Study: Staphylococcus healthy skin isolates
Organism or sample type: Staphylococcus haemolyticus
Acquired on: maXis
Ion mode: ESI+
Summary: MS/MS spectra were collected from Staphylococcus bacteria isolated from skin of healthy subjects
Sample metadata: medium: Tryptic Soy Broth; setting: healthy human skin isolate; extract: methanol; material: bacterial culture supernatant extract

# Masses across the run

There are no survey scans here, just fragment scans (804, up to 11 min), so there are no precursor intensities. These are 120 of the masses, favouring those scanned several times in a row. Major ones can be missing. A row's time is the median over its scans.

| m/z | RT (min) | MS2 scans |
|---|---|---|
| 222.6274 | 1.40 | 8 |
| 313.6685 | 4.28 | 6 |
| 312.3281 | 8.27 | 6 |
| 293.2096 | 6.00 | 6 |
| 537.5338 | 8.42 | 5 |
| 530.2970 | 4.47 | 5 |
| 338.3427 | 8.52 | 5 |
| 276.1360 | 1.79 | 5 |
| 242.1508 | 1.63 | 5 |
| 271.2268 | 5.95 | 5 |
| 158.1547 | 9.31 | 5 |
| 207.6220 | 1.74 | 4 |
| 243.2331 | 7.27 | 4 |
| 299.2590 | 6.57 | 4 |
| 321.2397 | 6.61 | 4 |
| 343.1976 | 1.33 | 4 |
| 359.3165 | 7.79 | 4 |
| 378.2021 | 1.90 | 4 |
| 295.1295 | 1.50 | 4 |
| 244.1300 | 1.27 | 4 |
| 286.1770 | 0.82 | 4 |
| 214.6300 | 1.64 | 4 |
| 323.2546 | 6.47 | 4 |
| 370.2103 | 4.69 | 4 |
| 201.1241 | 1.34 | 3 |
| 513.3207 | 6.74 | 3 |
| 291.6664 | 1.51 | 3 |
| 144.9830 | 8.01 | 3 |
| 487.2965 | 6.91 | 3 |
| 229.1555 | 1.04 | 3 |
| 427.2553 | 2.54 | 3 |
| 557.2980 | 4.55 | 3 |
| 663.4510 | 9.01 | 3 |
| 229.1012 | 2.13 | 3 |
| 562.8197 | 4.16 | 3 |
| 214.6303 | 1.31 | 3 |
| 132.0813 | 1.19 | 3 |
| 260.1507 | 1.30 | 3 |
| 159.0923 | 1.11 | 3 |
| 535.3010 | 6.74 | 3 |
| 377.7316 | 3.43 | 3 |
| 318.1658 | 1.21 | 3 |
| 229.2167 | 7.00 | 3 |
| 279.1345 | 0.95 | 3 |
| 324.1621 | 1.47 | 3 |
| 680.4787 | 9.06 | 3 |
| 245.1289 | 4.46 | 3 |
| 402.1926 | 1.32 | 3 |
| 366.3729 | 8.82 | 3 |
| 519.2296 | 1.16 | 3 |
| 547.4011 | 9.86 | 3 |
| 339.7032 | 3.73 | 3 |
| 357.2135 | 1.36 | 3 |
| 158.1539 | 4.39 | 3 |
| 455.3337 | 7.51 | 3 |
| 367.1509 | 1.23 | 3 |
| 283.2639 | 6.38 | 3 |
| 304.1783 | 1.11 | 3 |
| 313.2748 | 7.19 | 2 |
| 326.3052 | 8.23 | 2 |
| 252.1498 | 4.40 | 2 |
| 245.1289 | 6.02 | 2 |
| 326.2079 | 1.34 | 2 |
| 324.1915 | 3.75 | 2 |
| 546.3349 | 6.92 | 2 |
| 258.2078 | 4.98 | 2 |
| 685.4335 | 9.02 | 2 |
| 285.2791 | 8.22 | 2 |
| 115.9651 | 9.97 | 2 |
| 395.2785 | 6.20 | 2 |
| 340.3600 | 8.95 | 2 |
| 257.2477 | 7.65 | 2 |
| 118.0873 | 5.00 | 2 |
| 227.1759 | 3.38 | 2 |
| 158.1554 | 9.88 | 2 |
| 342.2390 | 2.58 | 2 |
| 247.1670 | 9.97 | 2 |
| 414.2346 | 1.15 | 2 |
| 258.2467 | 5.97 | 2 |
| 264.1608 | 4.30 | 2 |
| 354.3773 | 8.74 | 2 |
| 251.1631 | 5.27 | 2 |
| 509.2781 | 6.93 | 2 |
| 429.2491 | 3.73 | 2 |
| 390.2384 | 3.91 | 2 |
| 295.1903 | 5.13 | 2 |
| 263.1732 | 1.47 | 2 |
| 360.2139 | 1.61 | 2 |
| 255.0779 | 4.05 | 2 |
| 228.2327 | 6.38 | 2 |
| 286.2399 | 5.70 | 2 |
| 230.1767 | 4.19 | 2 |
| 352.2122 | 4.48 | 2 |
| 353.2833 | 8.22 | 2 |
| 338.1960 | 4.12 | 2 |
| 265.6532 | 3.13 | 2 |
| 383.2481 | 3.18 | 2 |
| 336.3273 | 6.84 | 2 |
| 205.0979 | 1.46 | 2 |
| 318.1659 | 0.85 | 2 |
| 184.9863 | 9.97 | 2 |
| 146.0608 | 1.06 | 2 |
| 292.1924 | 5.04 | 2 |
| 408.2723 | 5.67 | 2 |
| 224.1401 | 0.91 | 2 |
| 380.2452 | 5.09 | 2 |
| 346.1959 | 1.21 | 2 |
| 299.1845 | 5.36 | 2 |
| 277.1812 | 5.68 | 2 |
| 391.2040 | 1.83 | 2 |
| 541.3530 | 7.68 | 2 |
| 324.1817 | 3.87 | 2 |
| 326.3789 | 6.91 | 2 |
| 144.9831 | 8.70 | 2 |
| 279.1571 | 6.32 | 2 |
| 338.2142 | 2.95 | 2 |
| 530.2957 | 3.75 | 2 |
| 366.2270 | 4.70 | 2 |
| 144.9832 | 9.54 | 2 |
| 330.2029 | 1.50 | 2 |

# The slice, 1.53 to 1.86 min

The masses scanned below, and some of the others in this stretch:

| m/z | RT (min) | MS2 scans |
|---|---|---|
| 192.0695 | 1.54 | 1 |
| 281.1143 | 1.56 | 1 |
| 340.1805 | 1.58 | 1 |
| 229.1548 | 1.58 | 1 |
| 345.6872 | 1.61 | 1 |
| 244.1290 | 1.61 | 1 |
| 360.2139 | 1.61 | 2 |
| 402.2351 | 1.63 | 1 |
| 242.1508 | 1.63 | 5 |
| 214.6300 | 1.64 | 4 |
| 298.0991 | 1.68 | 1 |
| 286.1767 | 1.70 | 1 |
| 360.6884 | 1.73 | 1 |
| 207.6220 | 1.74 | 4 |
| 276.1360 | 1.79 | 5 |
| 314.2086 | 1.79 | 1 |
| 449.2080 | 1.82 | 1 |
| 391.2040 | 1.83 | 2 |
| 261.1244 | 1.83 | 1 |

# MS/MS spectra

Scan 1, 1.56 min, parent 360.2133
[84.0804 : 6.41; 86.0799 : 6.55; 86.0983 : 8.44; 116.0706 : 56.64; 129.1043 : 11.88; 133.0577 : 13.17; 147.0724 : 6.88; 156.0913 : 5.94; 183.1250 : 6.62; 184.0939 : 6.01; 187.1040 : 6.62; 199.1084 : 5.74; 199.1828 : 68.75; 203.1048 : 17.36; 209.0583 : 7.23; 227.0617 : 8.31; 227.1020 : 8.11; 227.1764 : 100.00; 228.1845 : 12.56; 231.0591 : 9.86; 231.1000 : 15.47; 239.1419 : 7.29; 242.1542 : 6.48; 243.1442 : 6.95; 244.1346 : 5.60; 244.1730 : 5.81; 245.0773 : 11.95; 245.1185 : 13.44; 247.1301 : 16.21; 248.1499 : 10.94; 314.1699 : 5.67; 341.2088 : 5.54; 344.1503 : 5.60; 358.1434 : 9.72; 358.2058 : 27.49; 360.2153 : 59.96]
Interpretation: Likely formula C16H29N3O6 ([M+H]+, ion C16H30N3O6+). A better scan would help confirm this. (p = 0.91).
Candidates for C16H29N3O6 [M+H]+, with the chance of each:
  0.10 Leu-Leu-Asp, CC(C)CC(N)C(=O)NC(CC(C)C)C(=O)NC(CC(=O)O)C(=O)O
  0.09 Ile-Ile-Asp, CCC(C)C(N)C(=O)NC(C(=O)NC(CC(=O)O)C(=O)O)C(C)CC
  0.09 Leu-Ile-Asp, CCC(C)C(NC(=O)C(N)CC(C)C)C(=O)NC(CC(=O)O)C(=O)O
  0.09 Ile-Leu-Asp, CCC(C)C(N)C(=O)NC(CC(C)C)C(=O)NC(CC(=O)O)C(=O)O
  0.63 other
Annotated peaks:
  360.2153 = C16H30N3O6+ (precursor)
  314.1699 = C14H24N3O5+
  248.1499 = C11H22NO5+
  245.1185 = C15H17O3+
  245.0773 = C9H13N2O6+
  244.1346 = C15H18NO2+
  231.1000 = C14H15O3+
  231.0591 = C8H11N2O6+
  227.1764 = C12H23N2O2+
  227.1020 = C10H15N2O4+
  199.1084 = C9H15N2O3+
  184.0939 = C4H14N3O5+
  116.0706 = C5H10NO2+
  84.0804 = C5H10N+

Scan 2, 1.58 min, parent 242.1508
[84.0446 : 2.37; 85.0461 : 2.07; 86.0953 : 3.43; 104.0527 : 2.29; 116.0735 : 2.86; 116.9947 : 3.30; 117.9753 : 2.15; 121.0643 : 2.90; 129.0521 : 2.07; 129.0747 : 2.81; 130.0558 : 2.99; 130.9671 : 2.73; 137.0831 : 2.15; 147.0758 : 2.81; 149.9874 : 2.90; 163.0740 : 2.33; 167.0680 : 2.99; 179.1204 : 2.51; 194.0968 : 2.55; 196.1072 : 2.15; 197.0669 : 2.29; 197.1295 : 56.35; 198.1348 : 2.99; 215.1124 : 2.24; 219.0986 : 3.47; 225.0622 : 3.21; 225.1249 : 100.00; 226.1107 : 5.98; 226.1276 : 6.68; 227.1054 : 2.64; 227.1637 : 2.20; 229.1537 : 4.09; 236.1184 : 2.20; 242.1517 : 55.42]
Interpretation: Tentatively CC(C)CC1NC(=O)C(CCC(N)=O)NC1=O or a related isomer (C11H19N3O3, [M+H]+). (p = 0.69).
Annotated peaks:
  242.1517 = C11H20N3O3+ (precursor)
  225.1249 = C11H17N2O3+
  197.1295 = C10H17N2O2+

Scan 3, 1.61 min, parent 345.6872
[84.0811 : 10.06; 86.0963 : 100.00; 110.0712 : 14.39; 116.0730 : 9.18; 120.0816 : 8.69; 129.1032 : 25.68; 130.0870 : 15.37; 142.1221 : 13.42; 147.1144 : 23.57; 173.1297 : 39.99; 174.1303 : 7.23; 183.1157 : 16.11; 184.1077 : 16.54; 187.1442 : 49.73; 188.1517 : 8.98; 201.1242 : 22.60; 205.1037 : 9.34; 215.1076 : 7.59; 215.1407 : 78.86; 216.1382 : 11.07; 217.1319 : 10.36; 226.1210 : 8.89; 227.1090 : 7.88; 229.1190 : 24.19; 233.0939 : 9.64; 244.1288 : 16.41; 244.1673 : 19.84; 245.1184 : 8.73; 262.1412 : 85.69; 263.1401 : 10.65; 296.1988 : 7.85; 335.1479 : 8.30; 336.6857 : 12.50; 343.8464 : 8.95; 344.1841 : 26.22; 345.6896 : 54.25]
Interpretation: Low-mass fragments fit 86.0963 C5H12N+, 84.0811 C5H10N+. Commonly read as 86.0963 (leucine or isoleucine immonium), though other structures fit.

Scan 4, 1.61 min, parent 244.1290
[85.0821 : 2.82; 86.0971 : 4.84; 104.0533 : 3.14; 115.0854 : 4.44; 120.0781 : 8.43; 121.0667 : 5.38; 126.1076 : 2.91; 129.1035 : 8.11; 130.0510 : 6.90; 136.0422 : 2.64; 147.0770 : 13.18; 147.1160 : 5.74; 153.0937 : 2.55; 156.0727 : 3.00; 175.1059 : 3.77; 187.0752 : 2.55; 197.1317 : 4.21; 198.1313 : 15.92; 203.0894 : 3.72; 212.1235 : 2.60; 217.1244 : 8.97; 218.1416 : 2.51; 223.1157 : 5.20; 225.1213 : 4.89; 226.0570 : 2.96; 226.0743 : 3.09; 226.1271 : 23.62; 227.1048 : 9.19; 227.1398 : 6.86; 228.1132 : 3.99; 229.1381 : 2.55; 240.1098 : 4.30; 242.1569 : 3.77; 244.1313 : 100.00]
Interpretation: Neutral losses: NH3 to 227.1048, C5H7NO3 to 115.0854. Low-mass fragments fit 115.0854 C5H11N2O+, 86.0971 C5H12N+. Commonly read as 86.0971 (leucine or isoleucine immonium), though other structures fit.

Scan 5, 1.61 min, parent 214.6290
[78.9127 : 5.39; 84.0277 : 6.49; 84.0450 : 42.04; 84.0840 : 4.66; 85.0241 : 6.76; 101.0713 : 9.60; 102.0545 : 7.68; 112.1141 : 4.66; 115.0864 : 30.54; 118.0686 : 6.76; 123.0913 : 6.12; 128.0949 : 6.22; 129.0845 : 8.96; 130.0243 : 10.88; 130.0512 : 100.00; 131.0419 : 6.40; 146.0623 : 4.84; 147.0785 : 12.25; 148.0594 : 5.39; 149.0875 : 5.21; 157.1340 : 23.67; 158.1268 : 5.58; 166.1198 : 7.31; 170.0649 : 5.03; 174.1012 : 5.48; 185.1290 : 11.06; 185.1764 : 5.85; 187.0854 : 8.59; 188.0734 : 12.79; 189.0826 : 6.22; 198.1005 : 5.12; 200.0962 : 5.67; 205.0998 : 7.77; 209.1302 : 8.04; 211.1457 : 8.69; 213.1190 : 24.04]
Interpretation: Unknown.

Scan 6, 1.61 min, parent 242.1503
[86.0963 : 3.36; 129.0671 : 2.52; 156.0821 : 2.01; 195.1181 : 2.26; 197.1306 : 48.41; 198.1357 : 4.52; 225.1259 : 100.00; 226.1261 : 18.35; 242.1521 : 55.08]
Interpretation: Ion formula probably C11H20N3O3+. A better scan would help confirm this.

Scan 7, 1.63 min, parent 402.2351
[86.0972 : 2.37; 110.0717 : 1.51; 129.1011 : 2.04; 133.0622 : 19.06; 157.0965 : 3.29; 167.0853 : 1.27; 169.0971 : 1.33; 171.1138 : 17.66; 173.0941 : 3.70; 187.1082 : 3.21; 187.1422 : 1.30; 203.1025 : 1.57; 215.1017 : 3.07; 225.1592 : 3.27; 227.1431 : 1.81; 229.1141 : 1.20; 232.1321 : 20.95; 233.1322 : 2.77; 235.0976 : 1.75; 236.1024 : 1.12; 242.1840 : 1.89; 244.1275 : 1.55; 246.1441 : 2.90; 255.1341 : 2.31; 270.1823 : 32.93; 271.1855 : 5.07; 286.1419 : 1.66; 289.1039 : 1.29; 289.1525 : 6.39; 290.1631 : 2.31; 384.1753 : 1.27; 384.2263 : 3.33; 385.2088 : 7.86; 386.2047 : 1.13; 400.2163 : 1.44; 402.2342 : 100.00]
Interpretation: Likely formula C17H31N5O6 ([M+H]+, ion C17H32N5O6+). (p = 0.92). Likely class: Polypeptides. A better scan would help confirm this.
Candidates for C17H31N5O6 [M+H]+, with the chance of each:
  0.07 CCC(C)C(N)C(=O)NCC(=O)NC(C(=O)NC(CC(N)=O)C(=O)O)C(C)C (in silico)
  0.05 CC(C)CC(N)C(=O)NCC(=O)NC(C(=O)NC(CC(N)=O)C(=O)O)C(C)C (in silico)
  0.88 other
Annotated peaks:
  402.2342 = C17H32N5O6+ (precursor)
  385.2088 = C17H29N4O6+
  384.2263 = C17H30N5O5+
  290.1631 = C14H20N5O2+
  270.1823 = C13H24N3O3+
  255.1341 = C12H19N2O4+
  246.1441 = C10H20N3O4+
  242.1840 = C12H24N3O2+
  232.1321 = C14H18NO2+
  225.1592 = C12H21N2O2+
  215.1017 = C9H15N2O4+
  203.1025 = C8H15N2O4+
  187.1082 = C8H15N2O3+
  171.1138 = C8H15N2O2+
  169.0971 = C8H13N2O2+
  157.0965 = C7H13N2O2+
  133.0622 = C4H9N2O3+
  129.1011 = C6H13N2O+
  110.0717 = C5H8N3+
  86.0972 = C5H12N+

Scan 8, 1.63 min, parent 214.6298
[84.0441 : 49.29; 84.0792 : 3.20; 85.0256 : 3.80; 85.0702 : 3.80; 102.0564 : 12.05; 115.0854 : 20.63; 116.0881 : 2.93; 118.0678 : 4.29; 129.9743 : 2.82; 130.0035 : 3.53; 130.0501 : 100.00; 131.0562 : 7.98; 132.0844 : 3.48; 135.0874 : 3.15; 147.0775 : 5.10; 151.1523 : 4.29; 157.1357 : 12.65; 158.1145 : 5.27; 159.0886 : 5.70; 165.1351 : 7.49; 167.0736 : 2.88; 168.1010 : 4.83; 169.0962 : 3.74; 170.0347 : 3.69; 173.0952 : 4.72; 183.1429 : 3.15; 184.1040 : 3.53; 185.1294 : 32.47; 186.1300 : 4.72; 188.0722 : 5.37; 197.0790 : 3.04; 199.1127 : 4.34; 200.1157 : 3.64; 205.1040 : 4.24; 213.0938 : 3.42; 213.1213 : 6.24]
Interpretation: No annotation.

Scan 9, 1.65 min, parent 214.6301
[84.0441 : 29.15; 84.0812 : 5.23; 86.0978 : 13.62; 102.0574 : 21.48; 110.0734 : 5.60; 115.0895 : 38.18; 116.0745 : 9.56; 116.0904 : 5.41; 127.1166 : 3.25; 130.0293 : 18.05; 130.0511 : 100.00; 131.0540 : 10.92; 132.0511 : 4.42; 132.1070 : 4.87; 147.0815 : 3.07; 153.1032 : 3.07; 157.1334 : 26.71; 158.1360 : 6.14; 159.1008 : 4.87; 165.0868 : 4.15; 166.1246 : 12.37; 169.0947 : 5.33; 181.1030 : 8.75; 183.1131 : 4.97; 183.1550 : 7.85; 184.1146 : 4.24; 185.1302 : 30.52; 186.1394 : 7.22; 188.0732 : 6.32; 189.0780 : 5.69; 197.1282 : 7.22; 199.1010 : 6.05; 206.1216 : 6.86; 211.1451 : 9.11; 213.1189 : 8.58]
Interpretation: Not annotated.

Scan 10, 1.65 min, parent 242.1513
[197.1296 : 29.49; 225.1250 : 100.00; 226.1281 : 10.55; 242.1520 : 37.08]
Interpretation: Likely CC(C)CC1NC(=O)C(CCC(N)=O)NC1=O or a close isomer (C11H19N3O3, [M+H]+). (p = 0.72).
Annotated peaks:
  242.1520 = C11H20N3O3+ (precursor)
  225.1250 = C11H17N2O3+
  197.1296 = C10H17N2O2+

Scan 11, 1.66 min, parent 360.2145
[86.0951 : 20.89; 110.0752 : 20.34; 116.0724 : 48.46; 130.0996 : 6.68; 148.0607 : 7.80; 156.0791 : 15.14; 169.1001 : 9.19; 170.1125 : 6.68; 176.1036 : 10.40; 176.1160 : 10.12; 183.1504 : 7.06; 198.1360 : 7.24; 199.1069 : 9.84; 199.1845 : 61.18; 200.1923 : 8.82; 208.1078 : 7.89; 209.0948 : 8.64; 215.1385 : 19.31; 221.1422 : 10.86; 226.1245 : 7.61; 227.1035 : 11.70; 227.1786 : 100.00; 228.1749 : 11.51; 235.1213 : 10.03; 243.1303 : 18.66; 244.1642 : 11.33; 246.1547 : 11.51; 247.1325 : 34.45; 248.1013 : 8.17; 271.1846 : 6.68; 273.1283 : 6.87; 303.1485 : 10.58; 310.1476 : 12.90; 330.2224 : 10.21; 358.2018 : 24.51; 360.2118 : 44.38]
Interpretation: Ion formula C16H30N3O6+; adduct and structure open. A better scan would help confirm this.

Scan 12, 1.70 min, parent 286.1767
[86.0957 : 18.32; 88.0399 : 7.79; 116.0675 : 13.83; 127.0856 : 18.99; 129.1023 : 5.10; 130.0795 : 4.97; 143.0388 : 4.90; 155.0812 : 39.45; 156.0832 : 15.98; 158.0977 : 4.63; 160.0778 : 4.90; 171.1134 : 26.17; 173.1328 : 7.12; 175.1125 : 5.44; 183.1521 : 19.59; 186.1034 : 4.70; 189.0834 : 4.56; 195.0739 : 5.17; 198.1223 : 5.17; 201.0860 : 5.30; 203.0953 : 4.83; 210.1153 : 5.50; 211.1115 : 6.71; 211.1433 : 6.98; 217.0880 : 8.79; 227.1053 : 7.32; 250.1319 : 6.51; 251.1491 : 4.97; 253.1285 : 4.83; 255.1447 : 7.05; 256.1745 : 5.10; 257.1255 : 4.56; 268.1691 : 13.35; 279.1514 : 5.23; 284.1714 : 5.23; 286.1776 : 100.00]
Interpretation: Ion formula probably C13H24N3O4+. A better scan would help confirm this.

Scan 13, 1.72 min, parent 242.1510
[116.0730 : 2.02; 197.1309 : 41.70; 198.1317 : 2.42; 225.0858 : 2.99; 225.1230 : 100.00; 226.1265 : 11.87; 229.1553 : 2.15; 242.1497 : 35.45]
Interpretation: Likely CC(C)CC1NC(=O)C(CCC(N)=O)NC1=O or a close isomer (C11H19N3O3, [M+H]+). (p = 0.72).
Annotated peaks:
  242.1497 = C11H20N3O3+ (precursor)
  225.1230 = C11H17N2O3+

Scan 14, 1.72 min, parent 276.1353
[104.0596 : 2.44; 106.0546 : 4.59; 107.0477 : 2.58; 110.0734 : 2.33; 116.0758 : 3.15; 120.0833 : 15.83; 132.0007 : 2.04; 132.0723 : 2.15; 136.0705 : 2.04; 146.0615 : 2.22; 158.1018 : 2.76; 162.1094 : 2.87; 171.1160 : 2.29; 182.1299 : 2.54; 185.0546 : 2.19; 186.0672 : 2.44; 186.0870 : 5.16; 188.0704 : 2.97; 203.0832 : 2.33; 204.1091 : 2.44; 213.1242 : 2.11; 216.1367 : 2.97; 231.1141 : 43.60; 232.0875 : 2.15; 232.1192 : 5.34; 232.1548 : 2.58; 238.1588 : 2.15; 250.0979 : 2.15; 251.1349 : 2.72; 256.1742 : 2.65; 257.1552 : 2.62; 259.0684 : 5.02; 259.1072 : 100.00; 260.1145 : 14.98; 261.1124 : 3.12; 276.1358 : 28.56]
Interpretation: Tentatively Cyclo(S-Phe-S-Gln), NC(=O)CCC1NC(=O)C(Cc2ccccc2)NC1=O or a related isomer (C14H17N3O3, [M+H]+). (p = 0.62).
Annotated peaks:
  259.1072 = C14H15N2O3+
  231.1141 = C13H15N2O2+
  186.0870 = C7H12N3O3+

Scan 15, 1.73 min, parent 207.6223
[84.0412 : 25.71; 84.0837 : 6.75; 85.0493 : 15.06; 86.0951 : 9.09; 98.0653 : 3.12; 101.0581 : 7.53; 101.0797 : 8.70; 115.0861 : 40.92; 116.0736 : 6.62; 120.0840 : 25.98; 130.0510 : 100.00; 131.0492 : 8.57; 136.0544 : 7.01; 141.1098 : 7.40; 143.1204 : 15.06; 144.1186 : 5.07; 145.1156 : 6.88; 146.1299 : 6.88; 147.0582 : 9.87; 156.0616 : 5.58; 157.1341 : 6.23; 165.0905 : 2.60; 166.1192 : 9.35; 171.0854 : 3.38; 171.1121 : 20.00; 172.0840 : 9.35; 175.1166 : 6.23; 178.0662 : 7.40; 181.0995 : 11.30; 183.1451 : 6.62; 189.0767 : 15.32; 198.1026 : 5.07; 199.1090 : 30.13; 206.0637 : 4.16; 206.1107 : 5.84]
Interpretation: No confident match or formula.

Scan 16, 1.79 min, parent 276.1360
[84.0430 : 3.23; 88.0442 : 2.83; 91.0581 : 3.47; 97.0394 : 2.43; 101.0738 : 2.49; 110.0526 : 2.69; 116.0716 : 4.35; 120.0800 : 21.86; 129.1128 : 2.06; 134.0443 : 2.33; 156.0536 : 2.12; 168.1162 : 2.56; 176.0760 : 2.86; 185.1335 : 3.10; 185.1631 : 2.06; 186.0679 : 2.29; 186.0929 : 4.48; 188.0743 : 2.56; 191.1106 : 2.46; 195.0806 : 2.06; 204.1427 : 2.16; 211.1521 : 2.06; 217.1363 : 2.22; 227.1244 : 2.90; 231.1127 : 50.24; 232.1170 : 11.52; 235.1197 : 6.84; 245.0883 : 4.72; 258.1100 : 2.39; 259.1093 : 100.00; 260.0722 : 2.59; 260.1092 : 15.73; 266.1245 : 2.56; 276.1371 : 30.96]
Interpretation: Tentatively Cyclo(S-Phe-S-Gln), NC(=O)CCC1NC(=O)C(Cc2ccccc2)NC1=O or a related isomer (C14H17N3O3, [M+H]+). (p = 0.62).
Annotated peaks:
  276.1371 = C14H18N3O3+ (precursor)
  259.1093 = C14H15N2O3+
  231.1127 = C13H15N2O2+
  186.0929 = C12H12NO+
  120.0800 = C8H10N+
  116.0716 = C5H10NO2+

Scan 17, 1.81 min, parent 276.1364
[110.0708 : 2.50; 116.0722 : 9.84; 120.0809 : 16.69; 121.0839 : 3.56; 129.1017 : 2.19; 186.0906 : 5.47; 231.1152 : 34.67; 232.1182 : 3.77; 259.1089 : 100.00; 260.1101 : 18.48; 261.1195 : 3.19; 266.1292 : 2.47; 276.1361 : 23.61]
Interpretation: Tentatively Cyclo(S-Phe-S-Gln), NC(=O)CCC1NC(=O)C(Cc2ccccc2)NC1=O or a related isomer (C14H17N3O3, [M+H]+). (p = 0.65).
Annotated peaks:
  276.1361 = C14H18N3O3+ (precursor)
  259.1089 = C14H15N2O3+
  231.1152 = C13H15N2O2+
  186.0906 = C12H12NO+
  120.0809 = C8H10N+
  116.0722 = C5H10NO2+

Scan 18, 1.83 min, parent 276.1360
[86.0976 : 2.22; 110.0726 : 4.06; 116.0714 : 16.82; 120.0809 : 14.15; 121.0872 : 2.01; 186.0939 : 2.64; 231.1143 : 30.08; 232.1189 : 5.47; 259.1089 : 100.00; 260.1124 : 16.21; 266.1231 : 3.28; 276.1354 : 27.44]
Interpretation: Tentatively Cyclo(S-Phe-S-Gln), NC(=O)CCC1NC(=O)C(Cc2ccccc2)NC1=O or a related isomer (C14H17N3O3, [M+H]+). (p = 0.65).
Annotated peaks:
  276.1354 = C14H18N3O3+ (precursor)
  259.1089 = C14H15N2O3+
  231.1143 = C13H15N2O2+
  120.0809 = C8H10N+
  116.0714 = C5H10NO2+

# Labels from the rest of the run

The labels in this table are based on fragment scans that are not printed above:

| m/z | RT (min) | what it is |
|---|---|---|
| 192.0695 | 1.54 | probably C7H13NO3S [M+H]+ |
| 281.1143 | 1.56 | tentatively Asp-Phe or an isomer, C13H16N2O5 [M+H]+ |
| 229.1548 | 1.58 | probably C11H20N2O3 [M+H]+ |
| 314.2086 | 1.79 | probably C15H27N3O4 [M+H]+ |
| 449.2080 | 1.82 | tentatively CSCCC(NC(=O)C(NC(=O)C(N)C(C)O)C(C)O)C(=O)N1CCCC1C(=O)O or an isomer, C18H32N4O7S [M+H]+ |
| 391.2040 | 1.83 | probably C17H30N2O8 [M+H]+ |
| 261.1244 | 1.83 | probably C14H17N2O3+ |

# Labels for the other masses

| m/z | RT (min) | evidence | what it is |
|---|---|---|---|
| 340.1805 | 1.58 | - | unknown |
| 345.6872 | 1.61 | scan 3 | unknown |
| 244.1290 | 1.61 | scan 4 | unknown |
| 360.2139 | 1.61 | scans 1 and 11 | probably C16H29N3O6 [M+H]+ |
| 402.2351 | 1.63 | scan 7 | probably C17H31N5O6 [M+H]+ |
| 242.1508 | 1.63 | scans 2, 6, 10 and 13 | likely CC(C)CC1NC(=O)C(CCC(N)=O)NC1=O or an isomer, C11H19N3O3 [M+H]+ |
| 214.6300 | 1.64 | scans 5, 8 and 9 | unknown |
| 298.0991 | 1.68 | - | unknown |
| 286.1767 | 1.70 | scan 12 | tentatively C13H24N3O4+ |
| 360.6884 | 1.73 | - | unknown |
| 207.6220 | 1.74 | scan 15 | unknown |
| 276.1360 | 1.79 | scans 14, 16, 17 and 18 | tentatively Cyclo(S-Phe-S-Gln) or an isomer, C14H17N3O3 [M+H]+ |